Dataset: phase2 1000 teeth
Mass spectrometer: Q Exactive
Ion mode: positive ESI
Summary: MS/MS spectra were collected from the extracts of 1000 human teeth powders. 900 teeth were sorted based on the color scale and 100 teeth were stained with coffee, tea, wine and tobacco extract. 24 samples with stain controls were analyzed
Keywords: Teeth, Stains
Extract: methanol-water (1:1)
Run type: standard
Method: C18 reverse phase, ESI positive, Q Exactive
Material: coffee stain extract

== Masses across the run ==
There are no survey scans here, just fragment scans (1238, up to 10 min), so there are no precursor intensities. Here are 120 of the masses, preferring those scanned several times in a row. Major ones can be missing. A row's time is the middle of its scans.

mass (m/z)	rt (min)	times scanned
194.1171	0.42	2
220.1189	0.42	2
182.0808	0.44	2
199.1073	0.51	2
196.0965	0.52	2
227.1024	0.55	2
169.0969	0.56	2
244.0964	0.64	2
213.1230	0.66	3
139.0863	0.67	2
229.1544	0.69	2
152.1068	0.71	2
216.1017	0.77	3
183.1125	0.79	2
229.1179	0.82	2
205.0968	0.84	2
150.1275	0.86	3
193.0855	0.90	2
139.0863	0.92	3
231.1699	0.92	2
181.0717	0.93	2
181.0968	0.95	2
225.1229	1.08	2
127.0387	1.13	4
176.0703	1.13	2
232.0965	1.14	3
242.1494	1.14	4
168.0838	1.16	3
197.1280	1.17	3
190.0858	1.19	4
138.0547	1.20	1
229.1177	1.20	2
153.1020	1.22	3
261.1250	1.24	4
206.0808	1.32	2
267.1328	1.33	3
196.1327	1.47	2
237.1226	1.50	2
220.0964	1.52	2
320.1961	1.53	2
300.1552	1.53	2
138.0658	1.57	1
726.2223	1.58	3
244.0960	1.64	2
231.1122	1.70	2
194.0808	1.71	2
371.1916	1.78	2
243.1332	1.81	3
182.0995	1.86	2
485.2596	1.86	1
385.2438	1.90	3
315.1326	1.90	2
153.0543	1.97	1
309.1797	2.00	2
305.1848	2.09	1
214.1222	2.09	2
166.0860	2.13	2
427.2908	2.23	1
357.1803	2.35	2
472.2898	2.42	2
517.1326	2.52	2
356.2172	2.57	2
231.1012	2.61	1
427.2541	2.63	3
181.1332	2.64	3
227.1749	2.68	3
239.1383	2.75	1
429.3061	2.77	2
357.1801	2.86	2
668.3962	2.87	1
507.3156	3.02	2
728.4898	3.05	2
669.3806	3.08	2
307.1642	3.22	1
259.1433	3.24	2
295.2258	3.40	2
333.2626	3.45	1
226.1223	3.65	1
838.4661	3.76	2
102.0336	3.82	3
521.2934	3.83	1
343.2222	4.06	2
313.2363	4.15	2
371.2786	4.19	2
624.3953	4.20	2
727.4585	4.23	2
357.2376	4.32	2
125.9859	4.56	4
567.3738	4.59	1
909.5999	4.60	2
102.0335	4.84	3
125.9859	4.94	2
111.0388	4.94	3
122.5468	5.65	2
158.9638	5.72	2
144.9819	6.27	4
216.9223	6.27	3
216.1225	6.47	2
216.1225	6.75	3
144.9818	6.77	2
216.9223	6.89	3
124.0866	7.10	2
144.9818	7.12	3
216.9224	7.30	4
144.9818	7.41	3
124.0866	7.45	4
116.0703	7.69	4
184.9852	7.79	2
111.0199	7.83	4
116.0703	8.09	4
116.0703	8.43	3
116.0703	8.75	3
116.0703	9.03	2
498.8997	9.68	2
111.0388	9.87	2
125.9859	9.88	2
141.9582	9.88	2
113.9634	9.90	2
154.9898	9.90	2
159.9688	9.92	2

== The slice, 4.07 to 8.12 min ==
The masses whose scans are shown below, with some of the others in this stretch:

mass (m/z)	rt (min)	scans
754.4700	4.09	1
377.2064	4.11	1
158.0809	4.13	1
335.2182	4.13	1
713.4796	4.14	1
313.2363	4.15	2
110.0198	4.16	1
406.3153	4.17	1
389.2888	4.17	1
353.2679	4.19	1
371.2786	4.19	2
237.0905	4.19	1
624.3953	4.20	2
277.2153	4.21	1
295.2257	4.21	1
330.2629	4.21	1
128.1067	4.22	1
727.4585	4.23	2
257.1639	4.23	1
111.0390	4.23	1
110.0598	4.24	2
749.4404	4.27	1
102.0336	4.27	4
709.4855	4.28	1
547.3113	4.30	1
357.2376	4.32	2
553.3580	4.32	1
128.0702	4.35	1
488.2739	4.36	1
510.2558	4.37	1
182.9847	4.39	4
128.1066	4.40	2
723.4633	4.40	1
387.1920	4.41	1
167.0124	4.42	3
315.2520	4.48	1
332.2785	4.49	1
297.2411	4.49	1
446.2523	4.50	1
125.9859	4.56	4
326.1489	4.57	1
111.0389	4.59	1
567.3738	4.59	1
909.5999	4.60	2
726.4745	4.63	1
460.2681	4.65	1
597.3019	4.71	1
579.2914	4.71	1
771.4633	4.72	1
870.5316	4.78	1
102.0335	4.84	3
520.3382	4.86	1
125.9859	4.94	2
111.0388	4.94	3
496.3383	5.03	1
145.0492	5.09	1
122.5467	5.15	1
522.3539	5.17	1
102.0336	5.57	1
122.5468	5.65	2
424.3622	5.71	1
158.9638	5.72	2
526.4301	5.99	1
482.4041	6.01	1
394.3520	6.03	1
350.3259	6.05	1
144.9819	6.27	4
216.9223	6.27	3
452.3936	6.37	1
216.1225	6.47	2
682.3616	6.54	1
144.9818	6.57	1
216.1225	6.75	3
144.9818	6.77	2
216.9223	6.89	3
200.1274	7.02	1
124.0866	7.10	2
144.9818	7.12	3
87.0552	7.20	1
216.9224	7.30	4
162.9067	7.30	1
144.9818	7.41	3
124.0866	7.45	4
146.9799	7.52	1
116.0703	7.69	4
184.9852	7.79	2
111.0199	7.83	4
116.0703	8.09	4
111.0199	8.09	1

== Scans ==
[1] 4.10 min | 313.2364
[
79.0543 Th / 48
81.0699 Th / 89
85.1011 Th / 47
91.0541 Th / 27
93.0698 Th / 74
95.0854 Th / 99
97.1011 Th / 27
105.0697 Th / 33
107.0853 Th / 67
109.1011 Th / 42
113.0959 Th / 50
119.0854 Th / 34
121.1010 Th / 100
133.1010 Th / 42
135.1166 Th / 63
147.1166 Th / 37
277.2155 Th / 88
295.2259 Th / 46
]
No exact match. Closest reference: FA 18:2;O3 ([M+H-H2O]+ 311.2217), shifted by +2.0157 (+H2). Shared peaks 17, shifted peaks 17. Ion formula C18H33O4+. Reads as two more hydrogens (a reduced form). The scaffold is a hypothesis.
Peaks:
295.2259: C18H31O3+ loss of H2O
277.2155: C18H29O2+ loss of 2 H2O
147.1166: C11H15+
135.1166: C10H15+
133.1010: C10H13+
121.1010: C9H13+
119.0854: C9H11+
113.0959: C7H13O+
109.1011: C8H13+
107.0853: C8H11+
105.0697: C8H9+
97.1011: C7H13+
95.0854: C7H11+
93.0698: C7H9+
91.0541: C7H7+
85.1011: C6H13+
81.0699: C6H9+
79.0543: C6H7+

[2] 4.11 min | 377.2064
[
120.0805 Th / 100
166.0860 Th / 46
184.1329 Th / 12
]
Ion C20H29N2O5+, likely [M+H]+ of C20H28N2O5; structure open. Class: Carboxylic acids and derivatives.
Peaks:
184.1329: C10H18NO2+
166.0860: C9H12NO2+
120.0805: C8H10N+

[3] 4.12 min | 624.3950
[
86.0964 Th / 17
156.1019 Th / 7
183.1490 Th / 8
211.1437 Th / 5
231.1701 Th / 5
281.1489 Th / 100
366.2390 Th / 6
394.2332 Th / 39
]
Ion C31H54N5O8+, likely [M+H]+ of C31H53N5O8; structure open.
Chance of each structure for C31H53N5O8 [M+H]+:
0.10 CC(C)CC(NC(=O)C(CC(C)C)NC(=O)C(N)C(C)C)C(=O)NC(CO)C(O)C(O)C(O)C(=O)NC(C)c1ccccc1 (in silico)
0.05 CCC(C)C(NC(=O)C(N)C(C)C)C(=O)NC(CC(C)C)C(=O)NC(CO)C(O)C(O)C(O)C(=O)NC(C)c1ccccc1 (in silico)
0.85 something else
Peaks:
394.2332: C20H32N3O5+
366.2390: C19H32N3O4+
281.1489: C14H21N2O4+
231.1701: C11H23N2O3+
211.1437: C11H19N2O2+
183.1490: C10H19N2O+
156.1019: C8H14NO2+
86.0964: C5H12N+

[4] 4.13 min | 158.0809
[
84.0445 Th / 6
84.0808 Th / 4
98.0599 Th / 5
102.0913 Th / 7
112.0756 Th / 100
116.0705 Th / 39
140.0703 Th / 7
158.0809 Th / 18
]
C7H11NO3, seen as [M+H]+; assigned to N-acetylproline, CC(=O)N1CCCC1C(=O)O. Class: Carboxylic acids and derivatives.
Chance of each structure for C7H11NO3 [M+H]+:
0.91 N-acetylproline, CC(=O)N1CCCC1C(=O)O
0.09 something else
Peaks:
158.0809: C7H12NO3+ precursor
140.0703: C7H10NO2+ loss of H2O
116.0705: C5H10NO2+ loss of C2H2O
112.0756: C6H10NO+ loss of CH2O2
102.0913: C5H12NO+ loss of C2O2
98.0599: C5H8NO+ loss of C2H4O2
84.0808: C5H10N+ loss of C2H2O3
84.0445: C4H6NO+ loss of C3H6O2

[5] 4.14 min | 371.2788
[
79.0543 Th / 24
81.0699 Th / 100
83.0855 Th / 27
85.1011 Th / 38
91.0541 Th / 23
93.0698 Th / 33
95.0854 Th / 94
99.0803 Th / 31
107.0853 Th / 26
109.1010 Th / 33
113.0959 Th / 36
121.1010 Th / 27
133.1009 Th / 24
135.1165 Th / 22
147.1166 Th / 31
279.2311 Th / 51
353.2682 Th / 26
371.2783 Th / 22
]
Ion formula C21H39O5+; adduct and structure open.
Peaks:
371.2783: C21H39O5+ precursor
353.2682: C21H37O4+ loss of H2O
279.2311: C18H31O2+ loss of C3H8O3
147.1166: C11H15+
135.1165: C10H15+
133.1009: C10H13+
121.1010: C9H13+
113.0959: C7H13O+
109.1010: C8H13+
107.0853: C8H11+
99.0803: C6H11O+
95.0854: C7H11+
93.0698: C7H9+
91.0541: C7H7+
85.1011: C6H13+
83.0855: C6H11+
81.0699: C6H9+
79.0543: C6H7+

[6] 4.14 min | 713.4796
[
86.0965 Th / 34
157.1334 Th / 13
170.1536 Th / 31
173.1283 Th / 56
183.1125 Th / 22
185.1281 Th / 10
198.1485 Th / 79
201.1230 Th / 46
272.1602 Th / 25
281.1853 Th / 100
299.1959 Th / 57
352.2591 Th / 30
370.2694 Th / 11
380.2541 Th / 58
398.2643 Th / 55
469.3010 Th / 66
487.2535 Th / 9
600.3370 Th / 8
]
Ion C35H65N6O9+, likely [M+H]+ of C35H64N6O9; structure open.
Peaks:
469.3010: C23H41N4O6+
398.2643: C20H36N3O5+
380.2541: C20H34N3O4+
370.2694: C19H36N3O4+
352.2591: C19H34N3O3+
299.1959: C15H27N2O4+
281.1853: C15H25N2O3+
272.1602: C12H22N3O4+
201.1230: C9H17N2O3+
198.1485: C11H20NO2+
185.1281: C9H17N2O2+
183.1125: C9H15N2O2+
173.1283: C8H17N2O2+
170.1536: C10H20NO+
157.1334: C8H17N2O+
86.0965: C5H12N+

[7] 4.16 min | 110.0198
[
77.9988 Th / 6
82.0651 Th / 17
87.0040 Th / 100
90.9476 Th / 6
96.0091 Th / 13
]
Likely inorganic or metal-containing ion. A better scan would help confirm this.

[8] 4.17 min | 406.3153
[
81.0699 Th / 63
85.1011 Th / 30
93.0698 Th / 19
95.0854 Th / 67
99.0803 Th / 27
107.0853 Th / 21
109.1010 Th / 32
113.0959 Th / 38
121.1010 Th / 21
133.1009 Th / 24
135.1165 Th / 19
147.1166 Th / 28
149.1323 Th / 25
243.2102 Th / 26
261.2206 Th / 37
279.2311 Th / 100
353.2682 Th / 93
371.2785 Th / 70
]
Ion C21H44NO6+, likely [M+NH4]+ of C21H40O6; structure open. Class: Fatty Acyls.
Peaks:
371.2785: C21H39O5+ loss of H2O + NH3
353.2682: C21H37O4+ loss of 2 H2O + NH3
279.2311: C18H31O2+
261.2206: C18H29O+
243.2102: C18H27+
149.1323: C11H17+
147.1166: C11H15+
135.1165: C10H15+
133.1009: C10H13+
121.1010: C9H13+
113.0959: C7H13O+
109.1010: C8H13+
107.0853: C8H11+
99.0803: C6H11O+
95.0854: C7H11+
93.0698: C7H9+
85.1011: C6H13+
81.0699: C6H9+

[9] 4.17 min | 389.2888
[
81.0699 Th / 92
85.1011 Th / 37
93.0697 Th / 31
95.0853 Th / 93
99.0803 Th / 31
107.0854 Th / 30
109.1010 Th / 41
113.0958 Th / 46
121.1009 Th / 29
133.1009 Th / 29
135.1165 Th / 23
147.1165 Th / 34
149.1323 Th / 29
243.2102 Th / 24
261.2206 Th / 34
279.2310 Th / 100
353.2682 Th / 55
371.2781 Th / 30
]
Elutes with scan 8, and the two masses fit one molecule, C21H40O6, as [M+NH4]+ there and [M+H]+ here. The ion is then C21H41O6+.
Peaks:
371.2781: C21H39O5+ loss of H2O
279.2310: C18H31O2+
149.1323: C11H17+
147.1165: C11H15+
135.1165: C10H15+
133.1009: C10H13+
121.1009: C9H13+
109.1010: C8H13+
107.0854: C8H11+
99.0803: C6H11O+
95.0853: C7H11+
93.0697: C7H9+
85.1011: C6H13+
81.0699: C6H9+

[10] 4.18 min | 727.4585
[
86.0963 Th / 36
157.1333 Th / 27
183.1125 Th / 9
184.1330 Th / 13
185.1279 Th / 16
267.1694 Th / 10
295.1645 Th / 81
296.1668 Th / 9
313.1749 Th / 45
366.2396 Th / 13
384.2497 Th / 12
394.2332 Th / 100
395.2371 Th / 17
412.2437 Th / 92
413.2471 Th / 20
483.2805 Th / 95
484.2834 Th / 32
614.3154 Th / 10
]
Fragments with one fitting formula: 157.1333 C8H17N2O+, 86.0963 C5H12N+. No formula scored well. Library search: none.

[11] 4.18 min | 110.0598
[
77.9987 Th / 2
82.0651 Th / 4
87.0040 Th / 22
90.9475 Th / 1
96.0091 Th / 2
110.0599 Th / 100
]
Best ion formula, uncertain: C6H8NO+.

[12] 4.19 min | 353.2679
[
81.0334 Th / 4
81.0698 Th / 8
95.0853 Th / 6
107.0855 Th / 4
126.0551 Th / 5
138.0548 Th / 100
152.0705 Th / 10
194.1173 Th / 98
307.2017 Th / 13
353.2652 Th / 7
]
Ion formula C21H37O4+; adduct and structure open. Another ion of the same compound would help confirm this. Some main peaks are unassigned, so the spectrum may be mixed.

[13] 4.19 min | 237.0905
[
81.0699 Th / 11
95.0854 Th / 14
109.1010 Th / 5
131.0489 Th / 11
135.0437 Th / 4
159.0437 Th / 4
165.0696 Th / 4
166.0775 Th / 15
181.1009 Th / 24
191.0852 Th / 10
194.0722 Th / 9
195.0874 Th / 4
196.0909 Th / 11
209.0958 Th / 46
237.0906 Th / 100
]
Ion formula C16H13O2+; adduct and structure open.
Peaks:
237.0906: C16H13O2+ precursor
209.0958: C15H13O+ loss of CO
194.0722: C14H10O+•
191.0852: C15H11+ loss of CH2O2
181.1009: C14H13+ loss of C2O2
166.0775: C13H10+•
165.0696: C13H9+ loss of C3H4O2
159.0437: C10H7O2+ loss of C6H6
135.0437: C8H7O2+
131.0489: C9H7O+

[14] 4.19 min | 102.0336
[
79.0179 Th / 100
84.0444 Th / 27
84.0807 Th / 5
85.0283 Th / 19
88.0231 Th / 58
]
No formula scored well. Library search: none.

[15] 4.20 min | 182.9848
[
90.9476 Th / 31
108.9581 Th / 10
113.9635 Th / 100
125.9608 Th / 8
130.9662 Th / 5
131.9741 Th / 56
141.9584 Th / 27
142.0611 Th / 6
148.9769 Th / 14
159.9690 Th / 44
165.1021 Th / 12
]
Likely iron adduct ion: FeC5H7N2O2+.

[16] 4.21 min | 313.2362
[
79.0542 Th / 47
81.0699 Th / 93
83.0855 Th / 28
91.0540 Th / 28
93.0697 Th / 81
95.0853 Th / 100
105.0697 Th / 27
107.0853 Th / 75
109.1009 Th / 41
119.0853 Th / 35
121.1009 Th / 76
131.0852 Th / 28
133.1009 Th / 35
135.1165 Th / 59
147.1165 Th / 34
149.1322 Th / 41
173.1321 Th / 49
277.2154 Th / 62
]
Ion formula C18H33O4+; adduct and structure open.
Peaks:
277.2154: C18H29O2+ loss of 2 H2O
149.1322: C11H17+
147.1165: C11H15+
135.1165: C10H15+
133.1009: C10H13+
131.0852: C10H11+
121.1009: C9H13+
119.0853: C9H11+
109.1009: C8H13+
107.0853: C8H11+
105.0697: C8H9+
95.0853: C7H11+
93.0697: C7H9+
91.0540: C7H7+
83.0855: C6H11+
81.0699: C6H9+
79.0542: C6H7+

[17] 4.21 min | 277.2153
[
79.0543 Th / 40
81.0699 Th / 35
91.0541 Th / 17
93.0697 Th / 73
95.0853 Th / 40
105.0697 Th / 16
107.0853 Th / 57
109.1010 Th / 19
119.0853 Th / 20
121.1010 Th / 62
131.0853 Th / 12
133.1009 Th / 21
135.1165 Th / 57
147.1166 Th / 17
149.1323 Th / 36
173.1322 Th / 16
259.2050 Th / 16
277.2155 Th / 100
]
Ion formula C18H29O2+; adduct and structure open.
Peaks:
277.2155: C18H29O2+ precursor
259.2050: C18H27O+ loss of H2O
173.1322: C13H17+
149.1323: C11H17+
147.1166: C11H15+
135.1165: C10H15+
133.1009: C10H13+
131.0853: C10H11+
121.1010: C9H13+
119.0853: C9H11+
109.1010: C8H13+
107.0853: C8H11+
105.0697: C8H9+
95.0853: C7H11+
93.0697: C7H9+
91.0541: C7H7+
81.0699: C6H9+
79.0543: C6H7+

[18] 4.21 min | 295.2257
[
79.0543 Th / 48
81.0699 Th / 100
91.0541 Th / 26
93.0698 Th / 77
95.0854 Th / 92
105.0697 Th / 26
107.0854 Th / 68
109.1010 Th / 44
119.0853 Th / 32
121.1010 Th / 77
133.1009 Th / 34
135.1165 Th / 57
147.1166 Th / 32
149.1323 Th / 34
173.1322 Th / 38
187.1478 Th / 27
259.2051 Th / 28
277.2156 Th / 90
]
Ion formula C18H31O3+; adduct and structure open.
Peaks:
277.2156: C18H29O2+ loss of H2O
259.2051: C18H27O+ loss of 2 H2O
149.1323: C11H17+
147.1166: C11H15+
135.1165: C10H15+
133.1009: C10H13+
121.1010: C9H13+
119.0853: C9H11+
109.1010: C8H13+
107.0854: C8H11+
105.0697: C8H9+
95.0854: C7H11+
93.0698: C7H9+
91.0541: C7H7+
81.0699: C6H9+
79.0543: C6H7+

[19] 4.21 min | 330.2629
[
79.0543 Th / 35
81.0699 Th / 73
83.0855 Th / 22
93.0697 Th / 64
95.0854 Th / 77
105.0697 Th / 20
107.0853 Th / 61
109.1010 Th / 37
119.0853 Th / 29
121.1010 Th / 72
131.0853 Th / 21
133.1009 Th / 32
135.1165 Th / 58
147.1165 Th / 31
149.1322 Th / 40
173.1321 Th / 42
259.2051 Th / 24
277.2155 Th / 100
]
Ion C18H36NO4+, likely [M+NH4]+ of C18H32O4; structure open. Class: Fatty Acyls.
Peaks:
277.2155: C18H29O2+ loss of 2 H2O + NH3
259.2051: C18H27O+
173.1321: C13H17+
149.1322: C11H17+
147.1165: C11H15+
135.1165: C10H15+
133.1009: C10H13+
131.0853: C10H11+
121.1010: C9H13+
119.0853: C9H11+
109.1010: C8H13+
107.0853: C8H11+
105.0697: C8H9+
95.0854: C7H11+
93.0697: C7H9+
83.0855: C6H11+
81.0699: C6H9+
79.0543: C6H7+

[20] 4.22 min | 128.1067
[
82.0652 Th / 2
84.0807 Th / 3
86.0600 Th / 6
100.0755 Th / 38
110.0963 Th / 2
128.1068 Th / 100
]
Ion formula C7H14NO+; adduct and structure open.
Peaks:
128.1068: C7H14NO+ precursor
110.0963: C7H12N+ loss of H2O
100.0755: C5H10NO+ loss of C2H4
86.0600: C4H8NO+ loss of C3H6
84.0807: C5H10N+ loss of C2H4O
82.0652: C5H8N+ loss of C2H6O

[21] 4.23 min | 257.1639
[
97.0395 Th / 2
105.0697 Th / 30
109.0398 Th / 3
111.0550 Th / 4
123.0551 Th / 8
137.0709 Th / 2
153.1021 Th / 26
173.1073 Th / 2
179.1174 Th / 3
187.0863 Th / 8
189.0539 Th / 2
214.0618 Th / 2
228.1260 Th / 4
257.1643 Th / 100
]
Ion C16H21N2O+, likely [M+H]+ of C16H20N2O; structure open.
Peaks:
257.1643: C16H21N2O+ precursor
228.1260: C14H16N2O+•
187.0863: C11H11N2O+ loss of C5H10
179.1174: C10H15N2O+ loss of C6H6
173.1073: C11H13N2+ loss of C5H8O
153.1021: C8H13N2O+
137.0709: C7H9N2O+
123.0551: C6H7N2O+
111.0550: C5H7N2O+
109.0398: C5H5N2O+
105.0697: C8H9+
97.0395: C4H5N2O+

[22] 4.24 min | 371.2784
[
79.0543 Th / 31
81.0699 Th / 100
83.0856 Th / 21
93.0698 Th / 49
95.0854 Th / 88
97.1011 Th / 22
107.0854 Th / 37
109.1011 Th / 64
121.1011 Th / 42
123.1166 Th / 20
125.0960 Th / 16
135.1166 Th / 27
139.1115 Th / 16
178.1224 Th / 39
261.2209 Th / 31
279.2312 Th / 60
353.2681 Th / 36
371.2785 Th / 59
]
Elutes with scan 8, and the two masses fit one molecule, C21H40O6, as [M+NH4]+ there and [M+H-H2O]+ here. Without that clue: A weak lead: MG 18:2;O, C21H38O5, [M+H]+.
Peaks:
371.2785: C21H39O5+ precursor
353.2681: C21H37O4+ loss of H2O
279.2312: C18H31O2+ loss of C3H8O3
261.2209: C18H29O+
139.1115: C9H15O+
135.1166: C10H15+
125.0960: C8H13O+
123.1166: C9H15+
121.1011: C9H13+
109.1011: C8H13+
107.0854: C8H11+
97.1011: C7H13+
95.0854: C7H11+
93.0698: C7H9+
83.0856: C6H11+
81.0699: C6H9+
79.0543: C6H7+

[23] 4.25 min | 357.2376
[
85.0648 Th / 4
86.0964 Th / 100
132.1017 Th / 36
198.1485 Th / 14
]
Ion C18H33N2O5+, likely [M+H]+ of C18H32N2O5; structure open. Class: Carboxylic acids and derivatives.
Peaks:
198.1485: C11H20NO2+
132.1017: C6H14NO2+
86.0964: C5H12N+
85.0648: C5H9O+

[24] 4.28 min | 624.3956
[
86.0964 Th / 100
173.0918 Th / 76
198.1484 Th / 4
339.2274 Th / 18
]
Ion C31H54N5O8+, likely [M+H]+ of C31H53N5O8; structure open.
Peaks:
339.2274: C18H31N2O4+
198.1484: C11H20NO2+
173.0918: C7H13N2O3+
86.0964: C5H12N+

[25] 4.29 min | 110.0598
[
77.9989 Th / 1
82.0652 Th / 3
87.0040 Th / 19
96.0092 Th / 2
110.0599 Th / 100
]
Best ion formula, uncertain: C6H8NO+.

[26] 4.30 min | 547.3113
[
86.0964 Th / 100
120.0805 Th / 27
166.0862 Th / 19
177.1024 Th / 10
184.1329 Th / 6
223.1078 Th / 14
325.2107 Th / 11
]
Ion C28H43N4O7+, likely [M+H]+ of C28H42N4O7; structure open.
Peaks:
325.2107: C17H29N2O4+
223.1078: C11H15N2O3+
184.1329: C10H18NO2+
177.1024: C10H13N2O+
166.0862: C9H12NO2+
120.0805: C8H10N+
86.0964: C5H12N+

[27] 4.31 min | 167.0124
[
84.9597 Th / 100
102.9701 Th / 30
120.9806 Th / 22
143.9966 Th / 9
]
Likely inorganic or metal-containing ion.

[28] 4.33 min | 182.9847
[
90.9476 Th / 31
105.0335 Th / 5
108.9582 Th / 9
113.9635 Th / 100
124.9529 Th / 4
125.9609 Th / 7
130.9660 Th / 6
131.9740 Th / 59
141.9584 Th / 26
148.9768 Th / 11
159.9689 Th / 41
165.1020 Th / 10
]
Likely iron adduct ion: FeC5H7N2O2+.

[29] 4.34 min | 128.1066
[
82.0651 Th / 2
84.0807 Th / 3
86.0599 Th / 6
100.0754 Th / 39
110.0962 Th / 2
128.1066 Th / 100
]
Ion formula C7H14NO+; adduct and structure open.
Peaks:
128.1066: C7H14NO+ precursor
110.0962: C7H12N+ loss of H2O
100.0754: C5H10NO+ loss of C2H4
86.0599: C4H8NO+ loss of C3H6
84.0807: C5H10N+ loss of C2H4O
82.0651: C5H8N+ loss of C2H6O

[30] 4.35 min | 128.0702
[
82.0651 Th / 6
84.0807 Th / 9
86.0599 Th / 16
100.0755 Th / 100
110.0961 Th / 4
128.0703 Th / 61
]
Ion formula C6H10NO2+; adduct and structure open.
Peaks:
128.0703: C6H10NO2+ precursor
100.0755: C5H10NO+ loss of CO
86.0599: C4H8NO+ loss of C2H2O
84.0807: C5H10N+ loss of CO2
82.0651: C5H8N+ loss of CH2O2

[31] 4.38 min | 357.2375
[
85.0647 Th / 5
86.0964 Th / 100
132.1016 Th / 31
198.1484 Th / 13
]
Ion C18H33N2O5+, likely [M+H]+ of C18H32N2O5; structure open.
Peaks:
198.1484: C11H20NO2+
132.1016: C6H14NO2+
86.0964: C5H12N+
85.0647: C5H9O+

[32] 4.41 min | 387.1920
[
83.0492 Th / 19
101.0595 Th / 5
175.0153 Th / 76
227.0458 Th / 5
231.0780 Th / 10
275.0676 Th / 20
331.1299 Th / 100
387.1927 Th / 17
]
Best ion formula, uncertain: C21H27N2O5+. A better scan would help confirm this.

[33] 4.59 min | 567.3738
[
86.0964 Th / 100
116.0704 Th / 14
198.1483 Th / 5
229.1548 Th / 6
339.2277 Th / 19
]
Fragments with one fitting formula: 116.0704 C5H10NO2+, 86.0964 C5H12N+. Ranked ion formulas (unconfirmed): C29H51N4O7+, score 0.17. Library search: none.

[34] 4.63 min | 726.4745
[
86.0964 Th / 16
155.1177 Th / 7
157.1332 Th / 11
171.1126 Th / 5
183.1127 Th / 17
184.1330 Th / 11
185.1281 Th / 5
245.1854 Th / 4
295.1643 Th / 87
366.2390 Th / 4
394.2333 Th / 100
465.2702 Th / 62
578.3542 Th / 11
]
Fragments with one fitting formula: 157.1332 C8H17N2O+, 155.1177 C8H15N2O+, 86.0964 C5H12N+. No formula scored well. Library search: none.

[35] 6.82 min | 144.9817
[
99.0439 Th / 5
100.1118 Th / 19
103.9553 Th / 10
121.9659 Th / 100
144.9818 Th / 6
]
No formula scored well. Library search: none.

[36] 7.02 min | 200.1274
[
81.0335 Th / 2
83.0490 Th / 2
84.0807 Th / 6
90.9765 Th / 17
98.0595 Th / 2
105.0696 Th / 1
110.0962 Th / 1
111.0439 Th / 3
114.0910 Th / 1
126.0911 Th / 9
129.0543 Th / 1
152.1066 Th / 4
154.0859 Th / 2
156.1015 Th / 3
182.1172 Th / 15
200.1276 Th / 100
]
Ion formula C10H18NO3+; adduct and structure open.
Peaks:
200.1276: C10H18NO3+ precursor
182.1172: C10H16NO2+ loss of H2O
156.1015: C8H14NO2+ loss of C2H4O
154.0859: C8H12NO2+ loss of C2H6O
152.1066: C9H14NO+ loss of CH4O2
129.0543: C6H9O3+ loss of C4H9N
126.0911: C7H12NO+ loss of C3H6O2
114.0910: C6H12NO+ loss of C4H6O2
111.0439: C6H7O2+ loss of C4H11NO
110.0962: C7H12N+ loss of C3H6O3
105.0696: C8H9+
98.0595: C5H8NO+
84.0807: C5H10N+
83.0490: C5H7O+
81.0335: C5H5O+

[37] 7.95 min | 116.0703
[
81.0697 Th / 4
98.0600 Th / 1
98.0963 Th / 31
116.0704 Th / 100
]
Best ion formula, uncertain: C5H10NO2+.

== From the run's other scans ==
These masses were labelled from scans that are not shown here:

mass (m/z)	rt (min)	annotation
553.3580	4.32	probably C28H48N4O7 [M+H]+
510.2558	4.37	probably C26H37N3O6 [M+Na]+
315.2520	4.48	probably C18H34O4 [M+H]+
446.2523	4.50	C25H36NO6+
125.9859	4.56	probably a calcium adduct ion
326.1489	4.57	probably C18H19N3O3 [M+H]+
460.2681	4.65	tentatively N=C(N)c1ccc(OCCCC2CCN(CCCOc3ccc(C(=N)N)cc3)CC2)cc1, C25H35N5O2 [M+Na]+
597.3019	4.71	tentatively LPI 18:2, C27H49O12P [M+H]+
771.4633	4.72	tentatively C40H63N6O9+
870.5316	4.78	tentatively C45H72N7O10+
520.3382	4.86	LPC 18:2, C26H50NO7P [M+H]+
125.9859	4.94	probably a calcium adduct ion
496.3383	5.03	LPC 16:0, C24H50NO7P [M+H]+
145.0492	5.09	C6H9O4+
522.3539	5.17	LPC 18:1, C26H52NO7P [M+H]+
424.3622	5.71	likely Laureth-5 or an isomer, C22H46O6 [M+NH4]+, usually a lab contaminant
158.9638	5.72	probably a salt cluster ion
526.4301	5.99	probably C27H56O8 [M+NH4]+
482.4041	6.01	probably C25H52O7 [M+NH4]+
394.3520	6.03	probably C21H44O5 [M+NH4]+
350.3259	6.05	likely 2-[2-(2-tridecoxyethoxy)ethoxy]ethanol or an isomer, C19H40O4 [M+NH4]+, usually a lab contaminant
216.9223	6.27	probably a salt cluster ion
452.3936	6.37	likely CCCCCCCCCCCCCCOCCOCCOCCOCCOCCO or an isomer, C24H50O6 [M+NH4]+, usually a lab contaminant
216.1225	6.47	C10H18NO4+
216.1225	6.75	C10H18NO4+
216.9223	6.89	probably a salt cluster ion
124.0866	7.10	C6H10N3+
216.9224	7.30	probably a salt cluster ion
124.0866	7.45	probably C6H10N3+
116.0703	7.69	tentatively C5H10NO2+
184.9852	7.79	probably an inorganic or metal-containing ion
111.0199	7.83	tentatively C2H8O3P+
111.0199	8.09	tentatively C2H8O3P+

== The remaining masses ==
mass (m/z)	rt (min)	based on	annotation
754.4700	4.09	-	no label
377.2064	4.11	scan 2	probably C20H28N2O5 [M+H]+
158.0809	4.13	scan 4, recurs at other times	N-acetylproline, C7H11NO3 [M+H]+ (perhaps background, or a peak's tail)
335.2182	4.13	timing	probably [M+Na]+ of the molecule that gives 330.2629 (C18H32O4)
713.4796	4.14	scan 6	probably C35H64N6O9 [M+H]+
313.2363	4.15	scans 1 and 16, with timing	probably [M+H]+ of the molecule that gives 330.2629 (C18H32O4)
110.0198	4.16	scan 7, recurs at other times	probably an inorganic or metal-containing ion (perhaps background, or a peak's tail)
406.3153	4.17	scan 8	probably C21H40O6 [M+NH4]+
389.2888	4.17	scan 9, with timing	probably [M+H]+ of the molecule that gives 406.3153 (C21H40O6)
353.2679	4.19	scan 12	probably C21H37O4+ (the spectrum may be mixed)
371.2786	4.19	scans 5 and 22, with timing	tentatively MG 18:2;O, C21H38O5 [M+H]+, though it may just be [M+H-H2O]+ of the molecule that gives 406.3153 (C21H40O6)
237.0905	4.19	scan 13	C16H13O2+
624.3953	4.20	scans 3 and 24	probably C31H53N5O8 [M+H]+
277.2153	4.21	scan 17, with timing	probably [M+H-2H2O]+ of the molecule that gives 330.2629 (C18H32O4)
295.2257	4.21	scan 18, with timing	probably [M+H-H2O]+ of the molecule that gives 330.2629 (C18H32O4)
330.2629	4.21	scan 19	probably C18H32O4 [M+NH4]+
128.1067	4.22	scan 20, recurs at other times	C7H14NO+ (perhaps background, or a peak's tail)
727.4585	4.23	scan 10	no label
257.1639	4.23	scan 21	probably C16H20N2O [M+H]+
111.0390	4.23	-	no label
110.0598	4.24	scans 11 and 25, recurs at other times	tentatively C6H8NO+ (perhaps background, or a peak's tail)
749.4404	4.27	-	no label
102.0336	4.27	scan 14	no label
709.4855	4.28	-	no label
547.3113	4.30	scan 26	probably C28H42N4O7 [M+H]+
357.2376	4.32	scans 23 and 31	probably C18H32N2O5 [M+H]+
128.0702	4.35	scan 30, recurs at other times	C6H10NO2+ (perhaps background, or a peak's tail)
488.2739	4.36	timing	probably [M+H]+ of the molecule that gives 510.2558 (C26H37N3O6)
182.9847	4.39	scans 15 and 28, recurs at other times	probably an iron adduct ion (perhaps background, or a peak's tail)
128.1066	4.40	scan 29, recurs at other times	C7H14NO+ (perhaps background, or a peak's tail)
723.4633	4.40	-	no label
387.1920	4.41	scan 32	tentatively C21H27N2O5+
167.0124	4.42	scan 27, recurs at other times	probably an inorganic or metal-containing ion (perhaps background, or a peak's tail)
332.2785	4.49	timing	probably [M+NH4]+ of the molecule that gives 315.2520 (C18H34O4)
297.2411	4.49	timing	probably [M+H-H2O]+ of the molecule that gives 315.2520 (C18H34O4)
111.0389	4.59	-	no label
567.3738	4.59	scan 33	no label
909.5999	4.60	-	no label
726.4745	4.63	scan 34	no label
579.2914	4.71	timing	probably [M+H-H2O]+ of the molecule that gives 597.3019 (tentatively LPI 18:2)
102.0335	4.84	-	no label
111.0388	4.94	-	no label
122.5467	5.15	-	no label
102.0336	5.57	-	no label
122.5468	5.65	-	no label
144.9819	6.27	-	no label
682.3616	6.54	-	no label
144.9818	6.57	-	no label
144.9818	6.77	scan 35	no label
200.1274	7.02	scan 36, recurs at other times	C10H18NO3+ (perhaps background, or a peak's tail)
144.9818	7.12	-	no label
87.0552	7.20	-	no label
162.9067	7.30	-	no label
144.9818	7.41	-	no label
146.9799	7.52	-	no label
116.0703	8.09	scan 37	tentatively C5H10NO2+

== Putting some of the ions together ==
- At 4.17 min, 2 masses probably come from one molecule, C21H40O6: 406.3153 [M+NH4]+ and 389.2888 [M+H]+.
- At 4.21 min, 5 masses probably come from one molecule, C18H32O4: 330.2629 [M+NH4]+, 313.2363 [M+H]+, 335.2182 [M+Na]+, 295.2257 [M+H-H2O]+ and 277.2153 [M+H-2H2O]+.
- At 4.37 min, 2 masses probably come from one molecule, C26H37N3O6: 510.2558 [M+Na]+ and 488.2739 [M+H]+.
- At 4.48 min, 3 masses probably come from one molecule, C18H34O4: 315.2520 [M+H]+, 332.2785 [M+NH4]+ and 297.2411 [M+H-H2O]+.
- At 4.71 min, 2 masses probably come from one molecule, tentatively LPI 18:2 (C27H49O12P): 597.3019 [M+H]+ and 579.2914 [M+H-H2O]+.